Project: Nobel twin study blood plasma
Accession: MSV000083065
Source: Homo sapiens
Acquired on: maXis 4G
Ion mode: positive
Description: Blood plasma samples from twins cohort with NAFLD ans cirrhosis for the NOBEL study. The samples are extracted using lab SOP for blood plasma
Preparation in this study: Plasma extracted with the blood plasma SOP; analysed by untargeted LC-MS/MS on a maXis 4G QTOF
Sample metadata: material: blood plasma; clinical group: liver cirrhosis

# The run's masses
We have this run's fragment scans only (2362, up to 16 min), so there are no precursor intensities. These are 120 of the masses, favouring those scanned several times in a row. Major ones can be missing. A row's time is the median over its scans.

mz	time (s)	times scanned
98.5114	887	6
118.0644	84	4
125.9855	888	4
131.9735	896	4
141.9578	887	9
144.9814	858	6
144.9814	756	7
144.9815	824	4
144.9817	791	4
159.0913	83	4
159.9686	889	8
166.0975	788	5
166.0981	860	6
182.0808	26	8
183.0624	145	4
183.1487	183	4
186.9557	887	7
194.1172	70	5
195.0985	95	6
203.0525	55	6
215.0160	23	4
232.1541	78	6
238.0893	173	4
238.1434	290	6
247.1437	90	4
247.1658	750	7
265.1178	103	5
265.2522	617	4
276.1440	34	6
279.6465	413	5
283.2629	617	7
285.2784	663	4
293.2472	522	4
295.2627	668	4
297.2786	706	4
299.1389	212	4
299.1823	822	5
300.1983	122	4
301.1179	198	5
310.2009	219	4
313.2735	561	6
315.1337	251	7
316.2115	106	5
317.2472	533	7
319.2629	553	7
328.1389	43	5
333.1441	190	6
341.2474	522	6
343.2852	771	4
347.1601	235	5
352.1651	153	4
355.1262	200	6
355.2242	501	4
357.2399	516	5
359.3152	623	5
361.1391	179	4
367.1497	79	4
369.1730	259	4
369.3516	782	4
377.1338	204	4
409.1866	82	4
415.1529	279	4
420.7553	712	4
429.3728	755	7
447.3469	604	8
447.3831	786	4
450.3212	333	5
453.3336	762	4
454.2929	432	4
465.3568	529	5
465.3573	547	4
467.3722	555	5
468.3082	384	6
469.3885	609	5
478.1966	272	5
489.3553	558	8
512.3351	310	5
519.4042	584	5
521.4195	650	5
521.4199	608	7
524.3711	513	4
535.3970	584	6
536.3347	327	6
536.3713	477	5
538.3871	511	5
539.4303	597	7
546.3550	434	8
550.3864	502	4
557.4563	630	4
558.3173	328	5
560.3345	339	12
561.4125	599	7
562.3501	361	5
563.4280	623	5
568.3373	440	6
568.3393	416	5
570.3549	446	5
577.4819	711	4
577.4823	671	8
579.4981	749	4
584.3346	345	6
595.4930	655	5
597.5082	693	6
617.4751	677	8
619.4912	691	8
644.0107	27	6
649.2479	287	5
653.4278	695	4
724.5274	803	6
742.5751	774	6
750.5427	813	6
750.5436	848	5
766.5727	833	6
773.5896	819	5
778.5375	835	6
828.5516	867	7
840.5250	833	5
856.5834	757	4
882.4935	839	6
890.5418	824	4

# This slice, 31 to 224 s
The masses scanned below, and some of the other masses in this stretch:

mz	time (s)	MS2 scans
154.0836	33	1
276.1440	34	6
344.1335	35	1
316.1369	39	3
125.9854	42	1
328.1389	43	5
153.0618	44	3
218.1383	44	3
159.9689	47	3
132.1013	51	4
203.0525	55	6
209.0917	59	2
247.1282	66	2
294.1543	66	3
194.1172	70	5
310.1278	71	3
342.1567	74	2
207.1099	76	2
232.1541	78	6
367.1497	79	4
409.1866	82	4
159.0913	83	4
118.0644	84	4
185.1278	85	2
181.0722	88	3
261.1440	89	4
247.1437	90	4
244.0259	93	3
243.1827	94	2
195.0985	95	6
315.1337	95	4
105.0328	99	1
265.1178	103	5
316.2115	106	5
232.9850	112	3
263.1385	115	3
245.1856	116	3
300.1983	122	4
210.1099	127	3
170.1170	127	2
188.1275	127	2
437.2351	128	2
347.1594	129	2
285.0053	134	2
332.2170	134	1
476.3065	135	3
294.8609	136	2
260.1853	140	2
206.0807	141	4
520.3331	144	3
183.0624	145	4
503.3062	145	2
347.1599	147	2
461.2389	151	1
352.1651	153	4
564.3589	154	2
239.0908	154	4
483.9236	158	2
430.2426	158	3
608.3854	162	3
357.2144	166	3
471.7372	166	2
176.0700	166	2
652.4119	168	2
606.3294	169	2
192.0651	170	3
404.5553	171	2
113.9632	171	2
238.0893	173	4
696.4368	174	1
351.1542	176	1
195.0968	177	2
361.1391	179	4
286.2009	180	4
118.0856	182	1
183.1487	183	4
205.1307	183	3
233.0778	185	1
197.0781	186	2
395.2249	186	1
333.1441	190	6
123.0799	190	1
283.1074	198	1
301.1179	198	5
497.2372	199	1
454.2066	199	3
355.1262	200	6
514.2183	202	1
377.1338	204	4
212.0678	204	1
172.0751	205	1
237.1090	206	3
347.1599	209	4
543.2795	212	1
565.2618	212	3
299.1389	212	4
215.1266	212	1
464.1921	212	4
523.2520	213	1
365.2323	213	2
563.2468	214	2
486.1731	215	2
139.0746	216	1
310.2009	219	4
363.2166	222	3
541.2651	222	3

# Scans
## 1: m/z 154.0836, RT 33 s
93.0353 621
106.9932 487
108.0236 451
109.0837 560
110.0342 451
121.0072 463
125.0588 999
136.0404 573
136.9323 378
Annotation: Best ion formula, uncertain: C6H13NNaO2+. This scan alone may not settle the call.

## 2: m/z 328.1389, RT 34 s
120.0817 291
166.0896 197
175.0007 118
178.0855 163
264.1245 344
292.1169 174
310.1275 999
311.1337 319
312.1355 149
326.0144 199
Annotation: Best ion formula, uncertain: C15H22NO7+.

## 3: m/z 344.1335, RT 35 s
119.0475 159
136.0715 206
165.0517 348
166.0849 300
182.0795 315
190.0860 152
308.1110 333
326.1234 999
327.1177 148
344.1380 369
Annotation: C15H22NO8+; most likely C15H21NO8 as [M+H]+. No structure assigned. Confidence 0.80.
Annotated peaks: 326.1234 = C15H20NO7+ (loss of H2O) | 308.1110 = C15H18NO6+ (loss of 2 H2O) | 190.0860 = C11H12NO2+ (loss of C4H10O6) | 182.0795 = C9H12NO3+ (loss of C6H10O5) | 166.0849 = C9H12NO2+ (loss of C6H10O6)
Ranked candidates for C15H21NO8 [M+H]+: 14% O=C(O)C(Cc1ccc(O)cc1)NCC(=O)C(O)C(O)C(O)CO | 8% N-(1-deoxy-fructopyranos-1-yl)-tyrosine betaine, O=C(O)C(Cc1ccc(O)cc1)NCC1(O)OCC(O)C(O)C1O | 7% N-Fructosyl tyrosine, O=C(O)C(Cc1ccc(O)cc1)NCC1(O)OC(CO)C(O)C1O | 71% something else

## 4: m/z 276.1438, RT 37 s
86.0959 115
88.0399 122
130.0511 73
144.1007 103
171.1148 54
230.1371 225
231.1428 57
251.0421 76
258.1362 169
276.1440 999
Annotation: Ion formula C12H22NO6+; adduct and structure open.

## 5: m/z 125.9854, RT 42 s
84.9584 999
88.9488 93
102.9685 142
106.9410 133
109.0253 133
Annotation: Likely inorganic or metal-containing ion. Confidence 0.80.

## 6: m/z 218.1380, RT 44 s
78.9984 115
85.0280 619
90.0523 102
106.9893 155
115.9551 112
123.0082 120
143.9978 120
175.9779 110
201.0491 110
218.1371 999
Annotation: Best ion formula, uncertain: C10H20NO4+.

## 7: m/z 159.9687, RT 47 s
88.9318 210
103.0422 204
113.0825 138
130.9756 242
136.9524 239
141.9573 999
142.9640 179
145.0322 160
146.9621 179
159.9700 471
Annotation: Likely inorganic or metal-containing ion. Confidence 0.65.

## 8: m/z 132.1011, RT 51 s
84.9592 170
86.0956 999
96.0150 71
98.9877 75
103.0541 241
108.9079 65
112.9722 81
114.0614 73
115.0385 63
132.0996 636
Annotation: Tentative formulas, best first: C6H14NO2+, score 0.23. Neutral losses: CH2O2 to 86.0956. Small ions: 86.0956 C5H12N+.

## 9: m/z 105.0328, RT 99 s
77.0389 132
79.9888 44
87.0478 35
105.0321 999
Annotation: Ion formula C7H5O+; adduct and structure open. Possibly formed in the source. Confidence 0.96.
Annotated peaks: 105.0321 = C7H5O+ (precursor) | 77.0389 = C6H5+ (loss of CO)

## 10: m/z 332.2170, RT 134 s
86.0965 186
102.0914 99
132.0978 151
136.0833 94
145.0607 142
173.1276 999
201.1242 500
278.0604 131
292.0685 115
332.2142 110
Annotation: C15H30N3O5+; most likely C15H29N3O5 as [M+H]+. No structure assigned. Confidence 0.80.
Annotated peaks: 332.2142 = C15H30N3O5+ (precursor) | 173.1276 = C8H17N2O2+ (loss of C7H13NO3) | 145.0607 = C5H9N2O3+ (loss of C10H21NO2) | 102.0914 = C5H12NO+ | 86.0965 = C5H12N+
Ranked candidates for C15H29N3O5 [M+H]+: 20% Ser-Leu-Leu, CC(C)CC(NC(=O)C(CC(C)C)NC(=O)C(N)CO)C(=O)O | 13% Ser-Ile-Ile, CCC(C)C(NC(=O)C(NC(=O)C(N)CO)C(C)CC)C(=O)O | 8% Thr-Val-Leu, CC(C)CC(NC(=O)C(NC(=O)C(N)C(C)O)C(C)C)C(=O)O | 8% Ser-Ile-Leu, CCC(C)C(NC(=O)C(N)CO)C(=O)NC(CC(C)C)C(=O)O | 7% Ser-Leu-Ile, CCC(C)C(NC(=O)C(CC(C)C)NC(=O)C(N)CO)C(=O)O | 44% something else

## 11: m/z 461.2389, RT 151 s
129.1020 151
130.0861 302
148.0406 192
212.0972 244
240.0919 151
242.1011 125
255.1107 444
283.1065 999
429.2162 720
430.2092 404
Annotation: Small ions: 130.0861 C6H12NO2+, 129.1020 C6H13N2O+.

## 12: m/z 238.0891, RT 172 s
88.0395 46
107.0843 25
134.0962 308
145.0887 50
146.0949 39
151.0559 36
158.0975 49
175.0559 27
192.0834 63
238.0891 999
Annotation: Best ion formula, uncertain: C12H16NO2S+. This scan alone may not settle the call. Confidence 0.81.
Annotated peaks: 238.0891 = C12H16NO2S+ (precursor) | 192.0834 = C11H14NS+ (loss of CH2O2) | 175.0559 = C11H11S+ (loss of CH5NO2) | 146.0949 = C10H12N+ (loss of C2H4O2S) | 145.0887 = C10H11N+• | 134.0962 = C9H12N+ (loss of C3H4O2S) | 107.0843 = C8H11+ (loss of C4H5NO2S) | 88.0395 = C3H6NO2+ (loss of C9H10S)
Ranked candidates for C12H15NO2S [M+H]+: 18% 2-(4-ethylphenyl)-1,3-thiazolidine-4-carboxylic acid, CCc1ccc(C2NC(C(=O)O)CS2)cc1 | 3% 2-(3,4-dimethylphenyl)-1,3-thiazolidine-4-carboxylic acid, Cc1ccc(C2NC(C(=O)O)CS2)cc1C | 79% something else

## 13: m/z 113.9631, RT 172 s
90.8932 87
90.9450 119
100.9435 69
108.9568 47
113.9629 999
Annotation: Likely inorganic or metal-containing ion. Confidence 0.65.

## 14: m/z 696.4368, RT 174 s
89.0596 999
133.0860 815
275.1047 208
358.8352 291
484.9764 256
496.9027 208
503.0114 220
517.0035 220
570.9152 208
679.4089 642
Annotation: Likely HO-PEG15-OH, OCCOCCOCCOCCOCCOCCOCCOCCOCCOCCOCCOCCOCCOCCOCCO (C30H62O16, [M+NH4]+).

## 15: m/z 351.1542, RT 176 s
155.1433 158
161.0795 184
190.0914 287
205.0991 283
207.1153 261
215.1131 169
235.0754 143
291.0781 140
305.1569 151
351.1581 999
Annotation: Unknown.

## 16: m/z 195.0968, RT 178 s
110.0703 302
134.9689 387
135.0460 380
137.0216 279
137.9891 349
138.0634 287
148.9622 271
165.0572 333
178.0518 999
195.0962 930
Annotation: Small ions: 110.0703 C5H8N3+.

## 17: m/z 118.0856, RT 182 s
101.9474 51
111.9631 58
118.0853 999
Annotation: Best ion formula, uncertain: C5H12NO2+. This scan alone may not settle the call.

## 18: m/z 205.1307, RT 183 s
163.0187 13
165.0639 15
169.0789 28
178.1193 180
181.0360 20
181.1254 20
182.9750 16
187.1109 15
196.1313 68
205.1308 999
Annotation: Ion formula C10H18N2NaO+; adduct and structure open. This scan alone may not settle the call. Confidence 0.92.
Annotated peaks: 205.1308 = C10H18N2NaO+ (precursor) | 178.1193 = C9H17NNaO+ (loss of HCN)

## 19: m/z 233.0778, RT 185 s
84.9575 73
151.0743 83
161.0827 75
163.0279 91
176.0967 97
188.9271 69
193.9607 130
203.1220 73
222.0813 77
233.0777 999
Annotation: Best ion formula, uncertain: C11H14NaO4+. This ion alone may not settle the call.

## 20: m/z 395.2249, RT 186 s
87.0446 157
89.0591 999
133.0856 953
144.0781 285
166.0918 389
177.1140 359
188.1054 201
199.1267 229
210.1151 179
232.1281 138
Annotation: Small ions: 133.0856 C6H13O3+, 89.0591 C4H9O2+.

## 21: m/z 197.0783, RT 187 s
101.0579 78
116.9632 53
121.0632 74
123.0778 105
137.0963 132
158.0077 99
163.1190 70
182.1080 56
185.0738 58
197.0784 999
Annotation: Ion formula C8H14NaO4+; adduct and structure open. This ion alone may not settle the call.

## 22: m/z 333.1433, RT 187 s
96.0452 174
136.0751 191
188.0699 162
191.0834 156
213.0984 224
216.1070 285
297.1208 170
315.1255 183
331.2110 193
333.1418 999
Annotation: Ion formula C17H21N2O5+; adduct and structure open. This scan alone may not settle the call.

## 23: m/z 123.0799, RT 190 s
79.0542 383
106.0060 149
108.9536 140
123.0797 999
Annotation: Best ion formula, uncertain: C8H11O+. Confidence 0.72.
Annotated peaks: 123.0797 = C8H11O+ (precursor) | 79.0542 = C6H7+ (loss of C2H4O)

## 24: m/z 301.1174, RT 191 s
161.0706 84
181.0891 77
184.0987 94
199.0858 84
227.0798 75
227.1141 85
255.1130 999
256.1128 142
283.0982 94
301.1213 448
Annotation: C16H17N2O4+; most likely C16H16N2O4 as [M+H]+. No structure assigned.

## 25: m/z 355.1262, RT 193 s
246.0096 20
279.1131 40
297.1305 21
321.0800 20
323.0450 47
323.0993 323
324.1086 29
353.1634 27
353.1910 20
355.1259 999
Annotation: Best ion formula, uncertain: C17H20N2NaO5+. Confidence 0.60.
Annotated peaks: 355.1259 = C17H20N2NaO5+ (precursor) | 323.0993 = C16H16N2NaO4+ (loss of CH4O)

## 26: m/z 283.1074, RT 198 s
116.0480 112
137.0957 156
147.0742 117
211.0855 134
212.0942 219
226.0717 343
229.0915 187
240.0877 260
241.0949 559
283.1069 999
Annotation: Comes out with scan 24, and together they fit one molecule, C16H16N2O4, as [M+H]+ there and [M+H-H2O]+ here. That would make the ion C16H15N2O3+.

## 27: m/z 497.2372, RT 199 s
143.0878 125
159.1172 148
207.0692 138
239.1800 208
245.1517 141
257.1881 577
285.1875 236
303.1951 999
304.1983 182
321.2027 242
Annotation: C25H37O10+; most likely C25H36O10 as [M+H]+. No structure assigned. This scan alone may not settle the call. Confidence 0.82.
Annotated peaks: 303.1951 = C19H27O3+ (loss of C6H10O7) | 257.1881 = C18H25O+ | 245.1517 = C16H21O2+
Ranked candidates for C25H36O10 [M+H]+: 10% Atractyligenin 2-glucuronide, C=C1C2CCC3C4(C)CC(OC5OC(C(=O)O)C(O)C(O)C5O)CC(C(=O)O)C4CCC3(C2)C1O | 90% something else

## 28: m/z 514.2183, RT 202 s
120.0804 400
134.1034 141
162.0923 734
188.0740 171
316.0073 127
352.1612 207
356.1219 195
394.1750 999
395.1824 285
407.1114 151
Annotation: C26H32N3O8+; most likely C26H31N3O8 as [M+H]+. No structure assigned. This scan alone may not settle the call. Confidence 0.77.
Annotated peaks: 407.1114 = C23H19O7+ | 394.1750 = C22H24N3O4+ (loss of C4H8O4) | 356.1219 = C18H18N3O5+ (loss of C8H14O3) | 352.1612 = C17H24N2O6+• | 120.0804 = C8H10N+
Ranked candidates for C26H31N3O8 [M+H]+: 12% O=C(O)C(Cc1c[nH]c2ccccc12)NC(=O)C(Cc1ccccc1)NC1OC(CO)C(O)C(O)C1O (in silico) | 88% something else

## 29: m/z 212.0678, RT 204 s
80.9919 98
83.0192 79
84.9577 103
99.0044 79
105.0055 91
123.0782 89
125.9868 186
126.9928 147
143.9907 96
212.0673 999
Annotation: Ion formula C11H11NNaO2+; adduct and structure open. This ion alone may not settle the call.

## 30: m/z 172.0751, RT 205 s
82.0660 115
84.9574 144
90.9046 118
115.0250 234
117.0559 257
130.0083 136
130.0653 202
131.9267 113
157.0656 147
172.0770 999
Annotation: Neutral losses: C2H2O to 130.0653. Small ions: 130.0653 C9H8N+.

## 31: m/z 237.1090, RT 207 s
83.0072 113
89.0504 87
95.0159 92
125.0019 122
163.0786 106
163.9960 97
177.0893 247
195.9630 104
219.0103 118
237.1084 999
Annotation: Best ion formula, uncertain: C11H18NaO4+. This scan alone may not settle the call.

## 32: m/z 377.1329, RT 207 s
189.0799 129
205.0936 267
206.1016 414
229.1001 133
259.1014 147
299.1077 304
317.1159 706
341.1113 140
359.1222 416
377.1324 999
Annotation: Neutral losses: H2O to 359.1222, 2 H2O to 341.1113.

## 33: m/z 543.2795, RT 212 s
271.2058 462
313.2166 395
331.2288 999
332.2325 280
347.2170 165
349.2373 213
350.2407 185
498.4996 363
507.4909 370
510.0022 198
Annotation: Ion formula C27H43O11+; adduct and structure open.

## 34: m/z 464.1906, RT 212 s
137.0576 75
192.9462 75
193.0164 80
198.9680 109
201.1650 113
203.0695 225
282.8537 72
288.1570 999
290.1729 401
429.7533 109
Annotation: Best ion formula, uncertain: C23H30NO9+. Confidence 0.83.
Annotated peaks: 290.1729 = C17H24NO3+ (loss of C6H6O6) | 288.1570 = C17H22NO3+ (loss of C6H8O6) | 203.0695 = C12H11O3+
Ranked candidates for C23H29NO9 [M+H]+: 20% CN1CCC23c4c5ccc(O)c4OC2C(OC2OC(C(=O)O)C(O)C(O)C2O)CCC3C1C5 | 80% something else

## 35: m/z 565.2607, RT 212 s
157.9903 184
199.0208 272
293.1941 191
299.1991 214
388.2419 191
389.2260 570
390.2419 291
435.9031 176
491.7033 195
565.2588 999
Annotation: Best ion formula, uncertain: C27H42NaO11+.

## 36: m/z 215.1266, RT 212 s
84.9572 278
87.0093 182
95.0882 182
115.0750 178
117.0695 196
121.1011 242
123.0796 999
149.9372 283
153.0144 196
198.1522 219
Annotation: Best ion formula, uncertain: C11H19O4+. This scan alone may not settle the call. Much of the strong signal is not assigned to this ion.

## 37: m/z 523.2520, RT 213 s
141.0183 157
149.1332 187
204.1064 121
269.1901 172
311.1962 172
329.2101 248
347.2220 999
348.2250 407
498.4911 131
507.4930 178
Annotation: Small ions: 141.0183 C6H5O4+.

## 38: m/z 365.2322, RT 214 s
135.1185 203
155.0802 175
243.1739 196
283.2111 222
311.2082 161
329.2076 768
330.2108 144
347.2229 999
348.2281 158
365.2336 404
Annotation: Best ion formula, uncertain: C21H33O5+.

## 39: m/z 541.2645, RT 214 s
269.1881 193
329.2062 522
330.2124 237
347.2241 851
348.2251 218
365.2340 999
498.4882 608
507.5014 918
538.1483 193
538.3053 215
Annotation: Best ion formula, uncertain: C27H41O11+. This scan alone may not settle the call. Much of the strong signal is not assigned to this ion.

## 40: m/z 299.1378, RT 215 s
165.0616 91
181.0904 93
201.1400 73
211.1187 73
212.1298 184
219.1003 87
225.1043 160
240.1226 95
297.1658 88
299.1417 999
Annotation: Not annotated.

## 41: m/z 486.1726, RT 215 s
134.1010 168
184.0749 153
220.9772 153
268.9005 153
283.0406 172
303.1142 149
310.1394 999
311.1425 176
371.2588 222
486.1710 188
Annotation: Ion formula C23H29NNaO9+; adduct and structure open. This ion alone may not settle the call.

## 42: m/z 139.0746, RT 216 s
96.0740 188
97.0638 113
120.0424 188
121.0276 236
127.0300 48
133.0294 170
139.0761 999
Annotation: Best ion formula, uncertain: C8H11O2+. This scan alone may not settle the call.

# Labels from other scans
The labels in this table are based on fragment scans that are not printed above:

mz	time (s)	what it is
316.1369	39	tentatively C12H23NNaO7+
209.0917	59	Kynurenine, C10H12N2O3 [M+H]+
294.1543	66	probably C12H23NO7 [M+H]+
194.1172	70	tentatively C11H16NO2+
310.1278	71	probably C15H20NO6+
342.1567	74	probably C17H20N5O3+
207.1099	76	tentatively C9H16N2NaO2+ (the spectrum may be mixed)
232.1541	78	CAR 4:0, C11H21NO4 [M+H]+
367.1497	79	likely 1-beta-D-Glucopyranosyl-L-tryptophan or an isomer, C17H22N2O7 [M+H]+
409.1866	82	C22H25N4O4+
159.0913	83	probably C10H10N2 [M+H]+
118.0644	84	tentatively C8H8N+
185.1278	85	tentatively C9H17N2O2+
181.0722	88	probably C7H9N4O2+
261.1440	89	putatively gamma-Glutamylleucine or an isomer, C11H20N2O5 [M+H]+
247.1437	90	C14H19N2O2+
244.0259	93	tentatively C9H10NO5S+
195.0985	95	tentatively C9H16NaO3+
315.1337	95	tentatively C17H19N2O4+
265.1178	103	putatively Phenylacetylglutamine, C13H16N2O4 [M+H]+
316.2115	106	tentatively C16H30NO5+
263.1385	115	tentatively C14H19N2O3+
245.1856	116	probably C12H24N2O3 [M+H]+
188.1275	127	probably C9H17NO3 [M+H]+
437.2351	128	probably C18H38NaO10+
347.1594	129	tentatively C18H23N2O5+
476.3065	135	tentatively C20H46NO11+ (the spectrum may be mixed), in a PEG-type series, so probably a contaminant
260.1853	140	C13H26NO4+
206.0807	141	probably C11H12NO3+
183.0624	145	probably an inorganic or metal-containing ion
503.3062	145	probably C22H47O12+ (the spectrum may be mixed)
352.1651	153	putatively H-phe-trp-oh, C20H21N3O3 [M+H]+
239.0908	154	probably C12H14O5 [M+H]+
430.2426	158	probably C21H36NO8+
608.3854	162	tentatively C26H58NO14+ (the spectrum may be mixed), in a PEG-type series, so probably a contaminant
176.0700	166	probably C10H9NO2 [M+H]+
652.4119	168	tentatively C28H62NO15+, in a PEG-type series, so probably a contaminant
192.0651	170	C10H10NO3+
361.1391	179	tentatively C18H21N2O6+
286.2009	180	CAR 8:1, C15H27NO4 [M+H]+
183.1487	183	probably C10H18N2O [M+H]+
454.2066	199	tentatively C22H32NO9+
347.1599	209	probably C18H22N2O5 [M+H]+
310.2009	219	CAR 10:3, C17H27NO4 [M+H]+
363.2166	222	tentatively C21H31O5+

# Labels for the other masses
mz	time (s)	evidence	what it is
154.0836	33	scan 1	tentatively C6H13NNaO2+
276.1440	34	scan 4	probably C12H22NO6+
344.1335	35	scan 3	probably C15H21NO8 [M+H]+
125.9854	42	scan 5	probably an inorganic or metal-containing ion
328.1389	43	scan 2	tentatively C15H22NO7+
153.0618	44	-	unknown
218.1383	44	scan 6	tentatively C10H20NO4+
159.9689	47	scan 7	probably an inorganic or metal-containing ion
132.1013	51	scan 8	unknown
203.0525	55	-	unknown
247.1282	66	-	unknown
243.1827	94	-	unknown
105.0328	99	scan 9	probably C7H5O+
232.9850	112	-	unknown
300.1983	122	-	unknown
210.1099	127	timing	probably [M+Na]+ of the molecule that gives 188.1275 (C9H17NO3)
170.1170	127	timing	probably [M+H-H2O]+ of the molecule that gives 188.1275 (C9H17NO3)
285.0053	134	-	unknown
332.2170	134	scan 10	probably C15H29N3O5 [M+H]+
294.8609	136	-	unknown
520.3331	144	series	probably a PEG-type polymer or detergent, one of a series with steps of C2H4O
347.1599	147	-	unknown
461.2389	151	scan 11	unknown
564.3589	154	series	probably a PEG-type polymer or detergent, one of a series with steps of C2H4O
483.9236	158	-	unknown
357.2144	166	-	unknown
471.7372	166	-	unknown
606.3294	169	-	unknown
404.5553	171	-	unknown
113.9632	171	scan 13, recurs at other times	probably an inorganic or metal-containing ion (perhaps background, or a peak's tail)
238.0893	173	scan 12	tentatively C12H16NO2S+
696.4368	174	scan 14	likely HO-PEG15-OH, C30H62O16 [M+NH4]+, usually a lab contaminant
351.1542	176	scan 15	unknown
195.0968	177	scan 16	unknown
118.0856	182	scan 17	tentatively C5H12NO2+
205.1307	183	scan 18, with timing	probably [M+Na]+ of the molecule that gives 183.1487 (C10H18N2O)
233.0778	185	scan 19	tentatively C11H14NaO4+
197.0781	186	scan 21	probably C8H14NaO4+
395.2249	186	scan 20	unknown
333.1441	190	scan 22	probably C17H21N2O5+
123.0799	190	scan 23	tentatively C8H11O+
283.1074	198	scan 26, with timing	probably [M+H-H2O]+ of the molecule that gives 301.1179 (C16H16N2O4)
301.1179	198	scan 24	probably C16H16N2O4 [M+H]+
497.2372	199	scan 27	probably C25H36O10 [M+H]+
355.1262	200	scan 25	tentatively C17H20N2NaO5+
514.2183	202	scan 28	probably C26H31N3O8 [M+H]+
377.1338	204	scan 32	unknown
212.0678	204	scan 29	probably C11H11NNaO2+
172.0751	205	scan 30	unknown
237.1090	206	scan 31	tentatively C11H18NaO4+
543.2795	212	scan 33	probably C27H43O11+
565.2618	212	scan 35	tentatively C27H42NaO11+
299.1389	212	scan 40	unknown
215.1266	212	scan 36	tentatively C11H19O4+ (the spectrum may be mixed)
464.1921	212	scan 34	tentatively C23H30NO9+
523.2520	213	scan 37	unknown
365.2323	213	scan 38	tentatively C21H33O5+
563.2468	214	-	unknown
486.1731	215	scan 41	probably C23H29NNaO9+
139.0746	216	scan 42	tentatively C8H11O2+
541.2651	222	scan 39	tentatively C27H41O11+ (the spectrum may be mixed)

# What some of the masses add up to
- At 127 s, 3 masses probably come from one molecule, C9H17NO3: 188.1275 [M+H]+, 210.1099 [M+Na]+ and 170.1170 [M+H-H2O]+.
- At 183 s, 2 masses probably come from one molecule, C10H18N2O: 183.1487 [M+H]+ and 205.1307 [M+Na]+.
- At 198 s, 2 masses probably come from one molecule, C16H16N2O4: 301.1179 [M+H]+ and 283.1074 [M+H-H2O]+.